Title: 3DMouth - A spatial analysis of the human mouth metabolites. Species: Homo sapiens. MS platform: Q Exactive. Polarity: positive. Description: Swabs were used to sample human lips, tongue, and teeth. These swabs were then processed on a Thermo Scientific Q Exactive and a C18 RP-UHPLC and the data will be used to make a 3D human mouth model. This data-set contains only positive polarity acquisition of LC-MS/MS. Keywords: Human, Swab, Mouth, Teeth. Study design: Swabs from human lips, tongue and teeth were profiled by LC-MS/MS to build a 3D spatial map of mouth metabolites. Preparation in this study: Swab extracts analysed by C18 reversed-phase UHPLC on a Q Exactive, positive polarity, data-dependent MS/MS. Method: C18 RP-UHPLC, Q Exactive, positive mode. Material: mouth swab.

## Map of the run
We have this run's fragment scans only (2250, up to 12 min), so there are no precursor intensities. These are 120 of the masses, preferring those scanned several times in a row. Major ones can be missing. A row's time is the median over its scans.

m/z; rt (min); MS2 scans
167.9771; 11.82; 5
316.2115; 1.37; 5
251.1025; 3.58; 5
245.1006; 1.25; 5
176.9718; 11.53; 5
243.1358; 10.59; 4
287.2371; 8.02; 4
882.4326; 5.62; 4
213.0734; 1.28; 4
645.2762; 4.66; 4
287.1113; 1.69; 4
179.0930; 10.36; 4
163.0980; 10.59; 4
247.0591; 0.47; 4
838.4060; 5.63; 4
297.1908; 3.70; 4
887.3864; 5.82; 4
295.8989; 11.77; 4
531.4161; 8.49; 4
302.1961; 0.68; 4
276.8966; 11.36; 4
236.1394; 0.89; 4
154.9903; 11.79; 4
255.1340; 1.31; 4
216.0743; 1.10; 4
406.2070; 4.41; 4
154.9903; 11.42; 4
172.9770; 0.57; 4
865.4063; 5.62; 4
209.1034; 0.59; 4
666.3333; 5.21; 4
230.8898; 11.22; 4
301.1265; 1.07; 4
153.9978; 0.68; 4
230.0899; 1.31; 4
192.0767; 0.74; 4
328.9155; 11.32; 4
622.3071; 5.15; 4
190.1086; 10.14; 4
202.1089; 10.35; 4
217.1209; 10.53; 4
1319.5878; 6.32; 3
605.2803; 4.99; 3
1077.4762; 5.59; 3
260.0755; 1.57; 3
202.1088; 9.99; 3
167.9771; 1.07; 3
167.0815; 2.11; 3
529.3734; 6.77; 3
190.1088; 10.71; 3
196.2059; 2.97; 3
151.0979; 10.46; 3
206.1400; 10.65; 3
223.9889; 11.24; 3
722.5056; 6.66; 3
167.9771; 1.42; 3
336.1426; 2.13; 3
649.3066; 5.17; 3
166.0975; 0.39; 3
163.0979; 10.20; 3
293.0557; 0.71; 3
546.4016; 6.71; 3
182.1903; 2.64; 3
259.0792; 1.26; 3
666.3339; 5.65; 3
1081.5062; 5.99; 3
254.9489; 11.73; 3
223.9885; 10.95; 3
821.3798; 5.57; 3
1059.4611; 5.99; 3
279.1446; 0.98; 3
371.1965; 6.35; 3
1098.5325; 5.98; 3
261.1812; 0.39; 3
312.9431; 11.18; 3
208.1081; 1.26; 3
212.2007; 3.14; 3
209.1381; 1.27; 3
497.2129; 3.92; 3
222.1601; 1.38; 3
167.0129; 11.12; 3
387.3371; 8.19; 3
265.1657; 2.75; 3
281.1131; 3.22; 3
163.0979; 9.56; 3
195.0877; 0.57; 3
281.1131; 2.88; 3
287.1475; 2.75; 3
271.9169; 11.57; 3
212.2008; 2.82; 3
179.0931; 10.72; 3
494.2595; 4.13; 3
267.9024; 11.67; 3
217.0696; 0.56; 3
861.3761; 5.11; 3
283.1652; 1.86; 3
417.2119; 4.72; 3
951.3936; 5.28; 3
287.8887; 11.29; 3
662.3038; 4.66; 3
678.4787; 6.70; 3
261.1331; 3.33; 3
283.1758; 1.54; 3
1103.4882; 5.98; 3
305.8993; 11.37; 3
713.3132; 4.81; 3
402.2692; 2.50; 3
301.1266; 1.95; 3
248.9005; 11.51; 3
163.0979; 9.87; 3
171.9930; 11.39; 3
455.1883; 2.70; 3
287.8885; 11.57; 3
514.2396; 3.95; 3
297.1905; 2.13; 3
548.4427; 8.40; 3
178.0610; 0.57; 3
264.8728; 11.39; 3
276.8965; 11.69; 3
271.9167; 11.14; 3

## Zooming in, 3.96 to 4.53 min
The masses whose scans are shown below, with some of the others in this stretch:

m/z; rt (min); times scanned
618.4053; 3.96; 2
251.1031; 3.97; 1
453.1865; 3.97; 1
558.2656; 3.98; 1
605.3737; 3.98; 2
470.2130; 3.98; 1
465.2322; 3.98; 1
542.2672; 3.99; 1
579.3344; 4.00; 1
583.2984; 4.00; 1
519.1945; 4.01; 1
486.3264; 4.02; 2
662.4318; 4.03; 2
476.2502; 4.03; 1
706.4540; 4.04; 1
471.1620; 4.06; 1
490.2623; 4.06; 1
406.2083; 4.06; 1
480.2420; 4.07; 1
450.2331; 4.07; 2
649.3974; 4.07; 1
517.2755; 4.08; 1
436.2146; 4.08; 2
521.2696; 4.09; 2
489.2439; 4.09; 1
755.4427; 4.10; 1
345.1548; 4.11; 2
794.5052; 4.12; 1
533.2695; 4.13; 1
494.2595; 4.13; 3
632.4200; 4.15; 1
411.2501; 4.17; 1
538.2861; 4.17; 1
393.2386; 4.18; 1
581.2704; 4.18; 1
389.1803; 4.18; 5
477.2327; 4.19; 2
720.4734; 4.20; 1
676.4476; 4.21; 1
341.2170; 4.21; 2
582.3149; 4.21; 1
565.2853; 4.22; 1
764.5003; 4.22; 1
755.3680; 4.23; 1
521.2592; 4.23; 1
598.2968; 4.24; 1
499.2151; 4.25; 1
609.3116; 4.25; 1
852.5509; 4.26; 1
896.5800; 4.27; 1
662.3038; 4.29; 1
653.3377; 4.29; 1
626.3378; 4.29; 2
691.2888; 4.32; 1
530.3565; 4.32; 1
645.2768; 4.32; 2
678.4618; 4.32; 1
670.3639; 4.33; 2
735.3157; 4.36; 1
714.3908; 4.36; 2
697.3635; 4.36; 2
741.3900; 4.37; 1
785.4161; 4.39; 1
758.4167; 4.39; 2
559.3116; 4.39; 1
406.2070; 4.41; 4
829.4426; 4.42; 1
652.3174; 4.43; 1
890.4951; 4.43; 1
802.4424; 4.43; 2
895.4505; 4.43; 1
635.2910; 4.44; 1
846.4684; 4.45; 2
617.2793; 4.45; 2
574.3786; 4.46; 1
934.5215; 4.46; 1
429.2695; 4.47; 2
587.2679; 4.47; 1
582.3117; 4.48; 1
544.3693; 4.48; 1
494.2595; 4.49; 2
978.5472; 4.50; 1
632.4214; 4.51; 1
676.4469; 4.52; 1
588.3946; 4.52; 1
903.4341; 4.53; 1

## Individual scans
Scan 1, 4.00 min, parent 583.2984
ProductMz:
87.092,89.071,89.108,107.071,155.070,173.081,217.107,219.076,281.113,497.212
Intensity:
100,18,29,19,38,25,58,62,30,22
Small ions: 107.071 C4H11O3+, 89.108 C4H13N2+, 89.071 C3H9N2O+, 87.092 C4H11N2+.

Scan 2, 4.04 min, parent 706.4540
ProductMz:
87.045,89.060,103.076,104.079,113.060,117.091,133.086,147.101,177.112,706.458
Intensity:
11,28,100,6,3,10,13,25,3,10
Best ion formula, uncertain: C32H68NO15+.
Peak formulas, by exact mass: 706.458 = C32H68NO15+ precursor; 147.101 = C7H15O3+; 117.091 = C6H13O2+; 103.076 = C5H11O2+; 89.060 = C4H9O2+; 87.045 = C4H7O2+

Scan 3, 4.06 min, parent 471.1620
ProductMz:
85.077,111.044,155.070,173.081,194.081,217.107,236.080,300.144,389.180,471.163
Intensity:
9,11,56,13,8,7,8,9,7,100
Best ion formula, uncertain: C20H32KO10+. This ion alone may not settle the call.
Peak formulas, by exact mass: 471.163 = C20H32KO10+ precursor; 389.180 = C18H29O9+ (C2H3KO lost); 217.107 = C10H17O5+; 173.081 = C8H13O4+; 111.044 = C6H7O2+

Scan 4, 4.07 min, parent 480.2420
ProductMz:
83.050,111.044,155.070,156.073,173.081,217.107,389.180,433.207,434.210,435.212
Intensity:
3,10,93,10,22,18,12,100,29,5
Best ion formula, uncertain: C21H38NO11+.
Peak formulas, by exact mass: 433.207 = C20H33O10+ (CH5NO lost); 389.180 = C18H29O9+ (C3H9NO2 lost); 217.107 = C10H17O5+; 173.081 = C8H13O4+; 111.044 = C6H7O2+

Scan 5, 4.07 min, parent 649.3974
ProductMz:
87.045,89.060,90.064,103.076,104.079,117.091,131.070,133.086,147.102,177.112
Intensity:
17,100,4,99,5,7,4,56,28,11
Tentatively COCCOCCOCCOCCOCCOCCOCCOCCOCCOCCOCCOCCOCCOCCO (C29H60O15, [M+H]+).
Peak formulas, by exact mass: 177.112 = C8H17O4+; 147.102 = C7H15O3+; 131.070 = C6H11O3+; 117.091 = C6H13O2+; 103.076 = C5H11O2+; 89.060 = C4H9O2+; 87.045 = C4H7O2+
Chance of each structure for C29H60O15 [M+H]+: COCCOCCOCCOCCOCCOCCOCCOCCOCCOCCOCCOCCOCCOCCO, p=56%; other, p=44%

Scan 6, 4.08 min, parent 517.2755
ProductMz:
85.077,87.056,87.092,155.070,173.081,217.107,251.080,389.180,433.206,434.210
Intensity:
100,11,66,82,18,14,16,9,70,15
Small ions: 87.092 C4H11N2+, 87.056 C3H7N2O+, 85.077 C4H9N2+.

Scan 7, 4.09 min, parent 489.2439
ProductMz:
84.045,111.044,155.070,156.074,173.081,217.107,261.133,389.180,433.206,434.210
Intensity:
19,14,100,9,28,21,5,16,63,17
Candidate ion formulas, none certain: C22H37N2O10+ 0.43; C26H37N2O5S+ 0.12. Small ions: 84.045 C4H6NO+.

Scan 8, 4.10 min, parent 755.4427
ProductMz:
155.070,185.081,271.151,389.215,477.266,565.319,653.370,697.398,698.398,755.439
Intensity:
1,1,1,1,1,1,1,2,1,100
Best ion formula, uncertain: C34H68NaO16+.
Peak formulas, by exact mass: 755.439 = C34H68NaO16+ precursor; 565.319 = C25H50NaO12+; 477.266 = C21H42NaO10+; 185.081 = C9H13O4+

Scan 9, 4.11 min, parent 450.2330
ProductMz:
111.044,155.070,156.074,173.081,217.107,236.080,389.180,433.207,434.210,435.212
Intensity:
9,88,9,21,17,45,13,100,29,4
Likely 1,4,7,14,17,20-hexaoxacyclohexacosane-8,13,21,26-tetrone, O=C1CCCCC(=O)OCCOCCOC(=O)CCCCC(=O)OCCOCCO1 (C20H32O10, [M+NH4]+). Class: Carboxylic acids and derivatives.
Peak formulas, by exact mass: 433.207 = C20H33O10+ (NH3 lost); 389.180 = C18H29O9+ (C2H7NO lost); 217.107 = C10H17O5+; 173.081 = C8H13O4+; 111.044 = C6H7O2+
Chance of each structure for C20H32O10 [M+NH4]+: 1,4,7,14,17,20-hexaoxacyclohexacosane-8,13,21,26-tetrone, O=C1CCCCC(=O)OCCOCCOC(=O)CCCCC(=O)OCCOCCO1, p=73%; other, p=27%

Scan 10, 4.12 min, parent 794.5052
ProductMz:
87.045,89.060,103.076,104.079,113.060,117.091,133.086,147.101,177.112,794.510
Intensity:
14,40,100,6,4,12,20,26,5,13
Best ion formula, uncertain: C36H76NO17+.
Peak formulas, by exact mass: 794.510 = C36H76NO17+ precursor; 177.112 = C8H17O4+; 147.101 = C7H15O3+; 117.091 = C6H13O2+; 113.060 = C6H9O2+; 103.076 = C5H11O2+; 89.060 = C4H9O2+; 87.045 = C4H7O2+
Chance of each structure for C36H72O17 [M+NH4]+: C=CCOCCOCCOCCOCCOCCOCCOCCOCCOCCOCCOCCOCCOCCOCCOCCOCCOC, p=39%; C=COCCCOCCOCCOCCOCCOCCOCCOCCOCCOCCOCCOCCOCCOCCOCCOCCOC, p=6%; other, p=55%

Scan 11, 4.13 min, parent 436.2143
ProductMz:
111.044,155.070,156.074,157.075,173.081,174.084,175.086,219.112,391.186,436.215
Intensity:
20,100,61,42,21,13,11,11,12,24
Reads as magnesium adduct ion (MgC16H34N3O9+).

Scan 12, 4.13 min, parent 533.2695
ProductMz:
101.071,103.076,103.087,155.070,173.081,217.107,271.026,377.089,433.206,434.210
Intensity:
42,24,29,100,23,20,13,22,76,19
Small ions: 103.087 C4H11N2O+, 101.071 C4H9N2O+.

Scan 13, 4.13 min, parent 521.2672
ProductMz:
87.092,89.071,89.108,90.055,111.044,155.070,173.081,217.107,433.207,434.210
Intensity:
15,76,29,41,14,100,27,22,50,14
Candidate ion formulas, none certain: C27H41N2O6S+ 0.10. Small ions: 90.055 C3H8NO2+, 89.108 C4H13N2+, 89.071 C3H9N2O+, 87.092 C4H11N2+.

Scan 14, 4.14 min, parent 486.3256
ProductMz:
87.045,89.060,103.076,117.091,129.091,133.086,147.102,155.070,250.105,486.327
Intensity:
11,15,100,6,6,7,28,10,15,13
Tentatively C=CCOCCOCCOCCOCCOCCOCCOCCOCCOCCOC (C22H44O10, [M+NH4]+). Class: Organooxygen compounds.
Peak formulas, by exact mass: 486.327 = C22H48NO10+ precursor; 147.102 = C7H15O3+; 129.091 = C7H13O2+; 117.091 = C6H13O2+; 103.076 = C5H11O2+; 89.060 = C4H9O2+; 87.045 = C4H7O2+
Chance of each structure for C22H44O10 [M+NH4]+: C=CCOCCOCCOCCOCCOCCOCCOCCOCCOCCOC, p=58%; other, p=42%

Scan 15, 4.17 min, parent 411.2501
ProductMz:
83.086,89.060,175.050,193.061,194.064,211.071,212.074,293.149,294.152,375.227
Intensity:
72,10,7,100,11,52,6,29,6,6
Candidate ion formulas, none certain: C21H35N2O6+ 0.63. Top candidate: [M+H]+ of C21H34N2O6. Assuming C21H35N2O6+: assigned product ions: 375.227 C21H31N2O4+, 293.149 C15H21N2O4+, 211.071 C9H11N2O4+, 193.061 C9H9N2O3+, 175.050 C9H7N2O2+, 83.086 C6H11+.

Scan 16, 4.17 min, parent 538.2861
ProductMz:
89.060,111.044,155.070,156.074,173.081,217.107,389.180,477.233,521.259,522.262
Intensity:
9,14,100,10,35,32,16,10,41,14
Ion C24H44NO12+, likely [M+NH4]+ of C24H40O12; structure open. Class: Carboxylic acids and derivatives.
Peak formulas, by exact mass: 521.259 = C24H41O12+ (NH3 lost); 477.233 = C22H37O11+ (C2H7NO lost); 389.180 = C18H29O9+; 217.107 = C10H17O5+; 173.081 = C8H13O4+; 111.044 = C6H7O2+; 89.060 = C4H9O2+

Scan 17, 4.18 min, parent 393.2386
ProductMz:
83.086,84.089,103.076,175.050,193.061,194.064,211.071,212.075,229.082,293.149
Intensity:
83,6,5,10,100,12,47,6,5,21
Candidate ion formulas, none certain: C21H33N2O5+ 0.72. Top candidate: [M+H]+ of C21H32N2O5. Assuming C21H33N2O5+: fragment formulas: 293.149 C15H21N2O4+, 229.082 C9H13N2O5+, 211.071 C9H11N2O4+, 193.061 C9H9N2O3+, 175.050 C9H7N2O2+, 103.076 C5H11O2+, 83.086 C6H11+.

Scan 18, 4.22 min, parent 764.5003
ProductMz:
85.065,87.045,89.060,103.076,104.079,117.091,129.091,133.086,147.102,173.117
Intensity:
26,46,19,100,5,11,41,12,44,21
Ion C35H74NO16+, likely [M+NH4]+ of C35H70O16; structure open.
Peak formulas, by exact mass: 173.117 = C9H17O3+; 147.102 = C7H15O3+; 129.091 = C7H13O2+; 117.091 = C6H13O2+; 103.076 = C5H11O2+; 89.060 = C4H9O2+; 87.045 = C4H7O2+; 85.065 = C5H9O+

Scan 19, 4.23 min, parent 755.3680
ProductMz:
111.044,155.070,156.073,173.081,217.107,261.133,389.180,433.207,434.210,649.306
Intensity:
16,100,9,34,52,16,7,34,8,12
Ion C34H59O18+, likely [M+H]+ of C34H58O18; structure open.
Peak formulas, by exact mass: 649.306 = C30H49O15+; 433.207 = C20H33O10+; 389.180 = C18H29O9+; 261.133 = C12H21O6+; 217.107 = C10H17O5+; 173.081 = C8H13O4+; 111.044 = C6H7O2+

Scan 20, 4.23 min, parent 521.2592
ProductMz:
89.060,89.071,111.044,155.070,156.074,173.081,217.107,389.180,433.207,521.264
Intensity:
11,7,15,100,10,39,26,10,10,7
Elutes with scan 16, and together they fit one molecule, C24H40O12, as [M+NH4]+ there and [M+H]+ here. The ion is then C24H41O12+.
Peak formulas, by exact mass: 521.264 = C24H41O12+ precursor; 433.207 = C20H33O10+ (C4H8O2 lost); 389.180 = C18H29O9+; 217.107 = C10H17O5+; 173.081 = C8H13O4+; 111.044 = C6H7O2+; 89.060 = C4H9O2+

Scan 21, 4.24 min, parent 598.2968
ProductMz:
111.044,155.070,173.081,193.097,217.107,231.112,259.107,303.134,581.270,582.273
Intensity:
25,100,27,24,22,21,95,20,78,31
Best ion formula, uncertain: C28H44N3O11+.
Peak formulas, by exact mass: 581.270 = C28H41N2O11+ (NH3 lost); 303.134 = C16H19N2O4+; 259.107 = C14H15N2O3+; 231.112 = C13H15N2O2+; 217.107 = C10H17O5+; 193.097 = C10H13N2O2+; 173.081 = C8H13O4+; 111.044 = C6H7O2+

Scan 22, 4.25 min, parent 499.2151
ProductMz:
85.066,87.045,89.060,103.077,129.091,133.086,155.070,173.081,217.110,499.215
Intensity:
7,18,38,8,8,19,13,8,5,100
Ion C22H36NaO11+, likely [M+Na]+ of C22H36O11; structure open. Class: Carboxylic acids and derivatives. This ion alone may not settle the call.
Peak formulas, by exact mass: 499.215 = C22H36NaO11+ precursor; 173.081 = C8H13O4+; 129.091 = C7H13O2+; 103.077 = C5H11O2+; 89.060 = C4H9O2+; 87.045 = C4H7O2+; 85.066 = C5H9O+

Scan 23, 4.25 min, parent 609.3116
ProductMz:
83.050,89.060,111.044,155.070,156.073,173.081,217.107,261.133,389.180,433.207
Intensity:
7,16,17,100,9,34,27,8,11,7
Best ion formula, uncertain: C28H49O14+.
Peak formulas, by exact mass: 433.207 = C20H33O10+; 389.180 = C18H29O9+; 261.133 = C12H21O6+; 217.107 = C10H17O5+; 173.081 = C8H13O4+; 111.044 = C6H7O2+; 89.060 = C4H9O2+; 83.050 = C5H7O+

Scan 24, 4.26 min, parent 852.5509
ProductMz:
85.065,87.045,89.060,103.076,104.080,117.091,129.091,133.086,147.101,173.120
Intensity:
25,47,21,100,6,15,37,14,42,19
Small ions: 89.060 C4H9O2+, 87.045 C4H7O2+.

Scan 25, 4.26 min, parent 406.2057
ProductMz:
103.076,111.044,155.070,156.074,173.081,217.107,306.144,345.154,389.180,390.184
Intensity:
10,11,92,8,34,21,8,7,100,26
[M+NH4]+ of C18H28O9; a weak lead is 1,4,7,14,17-pentaoxacyclotricosane-8,13,18,23-tetrone, O=C1CCCCC(=O)OCCOC(=O)CCCCC(=O)OCCOCCO1 or something close to it.
Peak formulas, by exact mass: 389.180 = C18H29O9+ (NH3 lost); 345.154 = C16H25O8+ (C2H7NO lost); 217.107 = C10H17O5+; 173.081 = C8H13O4+; 111.044 = C6H7O2+; 103.076 = C5H11O2+
Chance of each structure for C18H28O9 [M+NH4]+: 1,4,7,14,17-pentaoxacyclotricosane-8,13,18,23-tetrone, O=C1CCCCC(=O)OCCOC(=O)CCCCC(=O)OCCOCCO1, p=36%; other, p=64%

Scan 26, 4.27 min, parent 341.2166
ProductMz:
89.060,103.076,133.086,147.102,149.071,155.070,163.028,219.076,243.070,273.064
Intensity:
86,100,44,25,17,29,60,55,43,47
[M+H]+ of C15H32O8; a weak lead is COCCOCCOCCOCCOCCOCCOCCO or something close to it. Class: Organooxygen compounds.
Peak formulas, by exact mass: 147.102 = C7H15O3+; 103.076 = C5H11O2+; 89.060 = C4H9O2+
Chance of each structure for C15H32O8 [M+H]+: COCCOCCOCCOCCOCCOCCOCCO, p=27%; other, p=73%

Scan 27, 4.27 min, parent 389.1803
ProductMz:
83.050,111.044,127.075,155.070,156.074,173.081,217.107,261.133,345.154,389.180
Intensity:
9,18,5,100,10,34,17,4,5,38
Best ion formula, uncertain: C18H29O9+. Possibly formed in the source.
Peak formulas, by exact mass: 389.180 = C18H29O9+ precursor; 345.154 = C16H25O8+ (C2H4O lost); 261.133 = C12H21O6+; 217.107 = C10H17O5+; 173.081 = C8H13O4+; 127.075 = C7H11O2+; 111.044 = C6H7O2+; 83.050 = C5H7O+

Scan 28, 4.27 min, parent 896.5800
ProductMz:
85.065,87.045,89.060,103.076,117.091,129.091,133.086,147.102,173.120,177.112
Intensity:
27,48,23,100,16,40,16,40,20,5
Small ions: 89.060 C4H9O2+, 87.045 C4H7O2+.

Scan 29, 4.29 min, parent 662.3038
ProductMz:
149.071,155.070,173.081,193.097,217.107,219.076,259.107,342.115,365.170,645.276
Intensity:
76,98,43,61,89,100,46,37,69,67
Best ion formula, uncertain: C31H44N5O11+.
Peak formulas, by exact mass: 645.276 = C31H41N4O11+ (NH3 lost); 259.107 = C14H15N2O3+; 219.076 = C11H11N2O3+; 193.097 = C10H13N2O2+; 173.081 = C8H13O4+; 149.071 = C8H9N2O+

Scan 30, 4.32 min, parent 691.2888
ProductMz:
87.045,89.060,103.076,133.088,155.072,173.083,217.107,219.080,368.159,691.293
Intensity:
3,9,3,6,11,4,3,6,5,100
Candidate ion formulas, none certain: C30H47N2O16+ 0.18; C37H43N2O11+ 0.11. Small ions: 89.060 C4H9O2+, 87.045 C4H7O2+.

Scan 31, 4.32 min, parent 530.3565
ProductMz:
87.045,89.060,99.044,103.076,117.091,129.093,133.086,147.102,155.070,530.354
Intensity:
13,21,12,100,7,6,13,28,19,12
Best ion formula, uncertain: C24H52NO11+.
Peak formulas, by exact mass: 530.354 = C24H52NO11+ precursor; 147.102 = C7H15O3+; 129.093 = C7H13O2+; 117.091 = C6H13O2+; 103.076 = C5H11O2+; 99.044 = C5H7O2+; 89.060 = C4H9O2+; 87.045 = C4H7O2+

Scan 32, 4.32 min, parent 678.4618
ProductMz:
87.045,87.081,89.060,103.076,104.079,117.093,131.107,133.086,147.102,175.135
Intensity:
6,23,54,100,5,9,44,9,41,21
Best ion formula, uncertain: C31H68NO14+.
Peak formulas, by exact mass: 147.102 = C7H15O3+; 131.107 = C7H15O2+; 117.093 = C6H13O2+; 103.076 = C5H11O2+; 89.060 = C4H9O2+; 87.081 = C5H11O+; 87.045 = C4H7O2+

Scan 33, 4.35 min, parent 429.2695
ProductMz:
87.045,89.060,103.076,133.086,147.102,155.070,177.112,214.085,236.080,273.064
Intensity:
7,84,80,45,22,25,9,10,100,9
Ion C19H41O10+, likely [M+H]+ of C19H40O10; structure open. Class: Organooxygen compounds.
Peak formulas, by exact mass: 177.112 = C8H17O4+; 147.102 = C7H15O3+; 103.076 = C5H11O2+; 89.060 = C4H9O2+; 87.045 = C4H7O2+
Chance of each structure for C19H40O10 [M+H]+: nonaethylene glycol monomethyl ether, COCCOCCOCCOCCOCCOCCOCCOCCOCCO, p=23%; other, p=77%

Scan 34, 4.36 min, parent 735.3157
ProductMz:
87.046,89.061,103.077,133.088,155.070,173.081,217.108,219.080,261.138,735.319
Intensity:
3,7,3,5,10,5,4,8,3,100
Best ion formula, uncertain: C32H56KO16+. This ion alone may not settle the call.
Peak formulas, by exact mass: 735.319 = C32H56KO16+ precursor; 217.108 = C10H17O5+; 173.081 = C8H13O4+; 103.077 = C5H11O2+; 89.061 = C4H9O2+; 87.046 = C4H7O2+

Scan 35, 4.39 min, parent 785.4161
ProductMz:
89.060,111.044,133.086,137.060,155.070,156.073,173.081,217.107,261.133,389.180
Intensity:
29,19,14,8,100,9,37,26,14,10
Best ion formula, uncertain: C36H65O18+. This ion alone may not settle the call.
Peak formulas, by exact mass: 389.180 = C18H29O9+; 261.133 = C12H21O6+; 217.107 = C10H17O5+; 173.081 = C8H13O4+; 137.060 = C8H9O2+; 111.044 = C6H7O2+; 89.060 = C4H9O2+

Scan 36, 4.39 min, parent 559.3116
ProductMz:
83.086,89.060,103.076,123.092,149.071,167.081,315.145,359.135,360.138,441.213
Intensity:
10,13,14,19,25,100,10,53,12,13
Small ions: 89.060 C4H9O2+, 83.086 C6H11+.

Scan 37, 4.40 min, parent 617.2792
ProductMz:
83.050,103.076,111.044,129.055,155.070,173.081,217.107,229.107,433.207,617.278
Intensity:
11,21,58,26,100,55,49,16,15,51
Ion C27H46NaO14+, likely [M+Na]+ of C27H46O14; structure open. This ion alone may not settle the call.
Peak formulas, by exact mass: 617.278 = C27H46NaO14+ precursor; 173.081 = C8H13O4+; 129.055 = C6H9O3+; 111.044 = C6H7O2+; 103.076 = C5H11O2+; 83.050 = C5H7O+

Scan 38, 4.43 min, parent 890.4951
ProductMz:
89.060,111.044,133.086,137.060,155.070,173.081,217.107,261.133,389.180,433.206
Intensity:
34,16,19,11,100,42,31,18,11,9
Best ion formula, uncertain: C40H76NO20+.
Peak formulas, by exact mass: 389.180 = C18H29O9+; 261.133 = C12H21O6+; 217.107 = C10H17O5+; 173.081 = C8H13O4+; 137.060 = C8H9O2+; 111.044 = C6H7O2+; 89.060 = C4H9O2+

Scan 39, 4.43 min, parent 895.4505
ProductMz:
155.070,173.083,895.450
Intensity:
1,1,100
Best ion formula, uncertain: C40H72NaO20+. This ion alone may not settle the call.

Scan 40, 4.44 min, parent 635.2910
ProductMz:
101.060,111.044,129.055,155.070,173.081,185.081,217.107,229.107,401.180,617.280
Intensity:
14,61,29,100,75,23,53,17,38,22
Ion C29H47O15+, likely [M+H]+ of C29H46O15; structure open.
Peak formulas, by exact mass: 617.280 = C29H45O14+ (H2O lost); 401.180 = C19H29O9+; 229.107 = C11H17O5+; 217.107 = C10H17O5+; 185.081 = C9H13O4+; 173.081 = C8H13O4+; 129.055 = C6H9O3+; 111.044 = C6H7O2+; 101.060 = C5H9O2+

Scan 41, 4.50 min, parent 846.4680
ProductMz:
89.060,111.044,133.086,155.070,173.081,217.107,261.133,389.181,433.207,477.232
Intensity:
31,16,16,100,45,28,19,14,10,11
Best ion formula, uncertain: C38H72NO19+.
Peak formulas, by exact mass: 477.232 = C22H37O11+; 433.207 = C20H33O10+; 389.181 = C18H29O9+; 261.133 = C12H21O6+; 217.107 = C10H17O5+; 173.081 = C8H13O4+; 111.044 = C6H7O2+; 89.060 = C4H9O2+

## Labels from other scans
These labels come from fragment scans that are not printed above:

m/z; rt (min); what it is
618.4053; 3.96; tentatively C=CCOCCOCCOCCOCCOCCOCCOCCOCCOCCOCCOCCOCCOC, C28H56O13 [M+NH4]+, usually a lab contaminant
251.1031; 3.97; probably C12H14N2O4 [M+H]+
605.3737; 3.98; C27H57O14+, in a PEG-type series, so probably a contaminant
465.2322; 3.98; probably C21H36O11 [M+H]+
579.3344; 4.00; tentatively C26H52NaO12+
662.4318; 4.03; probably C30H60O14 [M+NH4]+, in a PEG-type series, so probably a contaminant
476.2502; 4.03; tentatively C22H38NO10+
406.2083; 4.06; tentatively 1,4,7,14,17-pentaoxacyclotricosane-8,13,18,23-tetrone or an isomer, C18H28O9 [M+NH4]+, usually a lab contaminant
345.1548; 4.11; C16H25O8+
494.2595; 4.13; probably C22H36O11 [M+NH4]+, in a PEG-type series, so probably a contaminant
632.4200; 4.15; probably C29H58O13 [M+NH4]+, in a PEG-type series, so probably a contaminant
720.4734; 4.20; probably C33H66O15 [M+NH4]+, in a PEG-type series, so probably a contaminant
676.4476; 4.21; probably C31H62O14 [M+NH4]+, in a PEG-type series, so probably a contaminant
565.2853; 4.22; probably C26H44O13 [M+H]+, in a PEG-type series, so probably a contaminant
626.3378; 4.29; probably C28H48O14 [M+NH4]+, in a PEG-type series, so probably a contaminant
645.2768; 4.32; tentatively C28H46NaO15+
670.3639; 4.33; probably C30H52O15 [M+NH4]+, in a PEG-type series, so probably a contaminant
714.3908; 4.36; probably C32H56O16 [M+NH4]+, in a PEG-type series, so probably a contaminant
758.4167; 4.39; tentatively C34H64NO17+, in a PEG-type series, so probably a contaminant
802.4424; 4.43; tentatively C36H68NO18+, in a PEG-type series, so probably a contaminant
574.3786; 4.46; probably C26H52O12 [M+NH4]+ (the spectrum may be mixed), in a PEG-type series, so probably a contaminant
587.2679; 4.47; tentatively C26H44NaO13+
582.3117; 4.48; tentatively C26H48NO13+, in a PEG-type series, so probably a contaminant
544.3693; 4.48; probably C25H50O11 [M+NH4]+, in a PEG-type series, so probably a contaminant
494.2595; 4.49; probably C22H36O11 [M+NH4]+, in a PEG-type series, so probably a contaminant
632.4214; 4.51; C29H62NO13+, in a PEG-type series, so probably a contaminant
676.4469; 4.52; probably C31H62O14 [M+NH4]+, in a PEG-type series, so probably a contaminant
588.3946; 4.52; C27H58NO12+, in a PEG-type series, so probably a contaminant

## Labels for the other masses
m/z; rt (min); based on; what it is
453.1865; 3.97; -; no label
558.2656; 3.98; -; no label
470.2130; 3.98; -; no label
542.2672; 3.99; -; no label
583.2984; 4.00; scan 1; no label
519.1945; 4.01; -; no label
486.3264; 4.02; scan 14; tentatively C=CCOCCOCCOCCOCCOCCOCCOCCOCCOCCOC, C22H44O10 [M+NH4]+, usually a lab contaminant
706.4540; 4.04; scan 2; tentatively C32H68NO15+, in a PEG-type series, so probably a contaminant
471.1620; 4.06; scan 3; tentatively C20H32KO10+
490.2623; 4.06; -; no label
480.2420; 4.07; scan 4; tentatively C21H38NO11+
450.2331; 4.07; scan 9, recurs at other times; likely 1,4,7,14,17,20-hexaoxacyclohexacosane-8,13,21,26-tetrone, C20H32O10 [M+NH4]+, usually a lab contaminant (perhaps background, or a peak's tail)
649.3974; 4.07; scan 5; tentatively COCCOCCOCCOCCOCCOCCOCCOCCOCCOCCOCCOCCOCCOCCO, C29H60O15 [M+H]+, usually a lab contaminant
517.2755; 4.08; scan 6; no label
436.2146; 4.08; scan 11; probably a magnesium adduct ion
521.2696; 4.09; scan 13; no label
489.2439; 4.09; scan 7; no label
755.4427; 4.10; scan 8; tentatively C34H68NaO16+
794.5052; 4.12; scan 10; tentatively C36H76NO17+, in a PEG-type series, so probably a contaminant
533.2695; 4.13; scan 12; no label
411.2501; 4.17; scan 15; no label
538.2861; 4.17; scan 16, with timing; probably [M+NH4]+ of the molecule that gives 521.2592 (C24H40O12), in a PEG-type series, so probably a contaminant
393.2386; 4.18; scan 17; no label
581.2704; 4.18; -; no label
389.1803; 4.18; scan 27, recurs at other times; tentatively C18H29O9+ (perhaps background, or a peak's tail)
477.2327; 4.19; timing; probably [M+H]+ of the molecule that gives 499.2151 (C22H36O11)
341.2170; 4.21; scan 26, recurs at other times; tentatively COCCOCCOCCOCCOCCOCCOCCO or an isomer, C15H32O8 [M+H]+, usually a lab contaminant (perhaps background, or a peak's tail)
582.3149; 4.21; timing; probably [M+NH4]+ of the molecule that gives 565.2853 (C26H44O13), in a PEG-type series, so probably a contaminant
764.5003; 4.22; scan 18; probably C35H70O16 [M+NH4]+, in a PEG-type series, so probably a contaminant
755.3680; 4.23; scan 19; probably C34H58O18 [M+H]+
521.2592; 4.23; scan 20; probably C24H40O12 [M+H]+, in a PEG-type series, so probably a contaminant
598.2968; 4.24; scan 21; tentatively C28H44N3O11+
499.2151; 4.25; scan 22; probably C22H36O11 [M+Na]+
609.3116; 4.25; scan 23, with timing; probably [M+H]+ of the molecule that gives 626.3378 (C28H48O14), in a PEG-type series, so probably a contaminant
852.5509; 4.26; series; probably a PEG-type polymer or detergent, in a series with steps of C2H4O
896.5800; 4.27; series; probably a PEG-type polymer or detergent, in a series with steps of C2H4O
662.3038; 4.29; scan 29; tentatively C31H44N5O11+
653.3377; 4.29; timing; probably [M+H]+ of the molecule that gives 670.3639 (C30H52O15), in a PEG-type series, so probably a contaminant
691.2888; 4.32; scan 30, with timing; probably [M+K]+ of the molecule that gives 670.3639 (C30H52O15), in a PEG-type series, so probably a contaminant
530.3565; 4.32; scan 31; tentatively C24H52NO11+, in a PEG-type series, so probably a contaminant
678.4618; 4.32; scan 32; tentatively C31H68NO14+
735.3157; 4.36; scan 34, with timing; probably [M+K]+ of the molecule that gives 714.3908 (C32H56O16), in a PEG-type series, so probably a contaminant
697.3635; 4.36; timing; probably [M+H]+ of the molecule that gives 714.3908 (C32H56O16), in a PEG-type series, so probably a contaminant
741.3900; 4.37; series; probably a PEG-type polymer or detergent, in a series with steps of C2H4O
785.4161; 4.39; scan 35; tentatively C36H65O18+, in a PEG-type series, so probably a contaminant
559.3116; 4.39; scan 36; no label
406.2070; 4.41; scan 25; tentatively 1,4,7,14,17-pentaoxacyclotricosane-8,13,18,23-tetrone or an isomer, C18H28O9 [M+NH4]+, usually a lab contaminant
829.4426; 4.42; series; probably a PEG-type polymer or detergent, in a series with steps of C2H4O
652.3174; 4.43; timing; probably [M+NH4]+ of the molecule that gives 635.2910 (C29H46O15)
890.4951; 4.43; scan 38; tentatively C40H76NO20+, in a PEG-type series, so probably a contaminant
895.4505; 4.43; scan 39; tentatively C40H72NaO20+
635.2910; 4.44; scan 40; probably C29H46O15 [M+H]+
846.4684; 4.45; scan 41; tentatively C38H72NO19+, in a PEG-type series, so probably a contaminant
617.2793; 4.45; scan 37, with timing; probably C27H46O14 [M+Na]+, though it may just be [M+H-H2O]+ of the molecule that gives 635.2910 (C29H46O15)
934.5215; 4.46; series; probably a PEG-type polymer or detergent, in a series with steps of C2H4O
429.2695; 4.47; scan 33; probably C19H40O10 [M+H]+
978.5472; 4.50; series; probably a PEG-type polymer or detergent, in a series with steps of C2H4O
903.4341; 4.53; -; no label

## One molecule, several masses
- At 4.22 min, 2 masses probably come from one molecule, C26H44O13, in a PEG-type series, so probably a contaminant: 565.2853 [M+H]+ and 582.3149 [M+NH4]+.
- At 4.23 min, 2 masses probably come from one molecule, C24H40O12, in a PEG-type series, so probably a contaminant: 521.2592 [M+H]+ and 538.2861 [M+NH4]+.
- At 4.25 min, 2 masses probably come from one molecule, C22H36O11: 499.2151 [M+Na]+ and 477.2327 [M+H]+.
- At 4.29 min, 2 masses probably come from one molecule, C28H48O14, in a PEG-type series, so probably a contaminant: 626.3378 [M+NH4]+ and 609.3116 [M+H]+.
- At 4.33 min, 3 masses probably come from one molecule, C30H52O15, in a PEG-type series, so probably a contaminant: 670.3639 [M+NH4]+, 653.3377 [M+H]+ and 691.2888 [M+K]+.
- At 4.36 min, 3 masses probably come from one molecule, C32H56O16, in a PEG-type series, so probably a contaminant: 714.3908 [M+NH4]+, 697.3635 [M+H]+ and 735.3157 [M+K]+.
- At 4.44 min, 2 masses probably come from one molecule, C29H46O15: 635.2910 [M+H]+ and 652.3174 [M+NH4]+.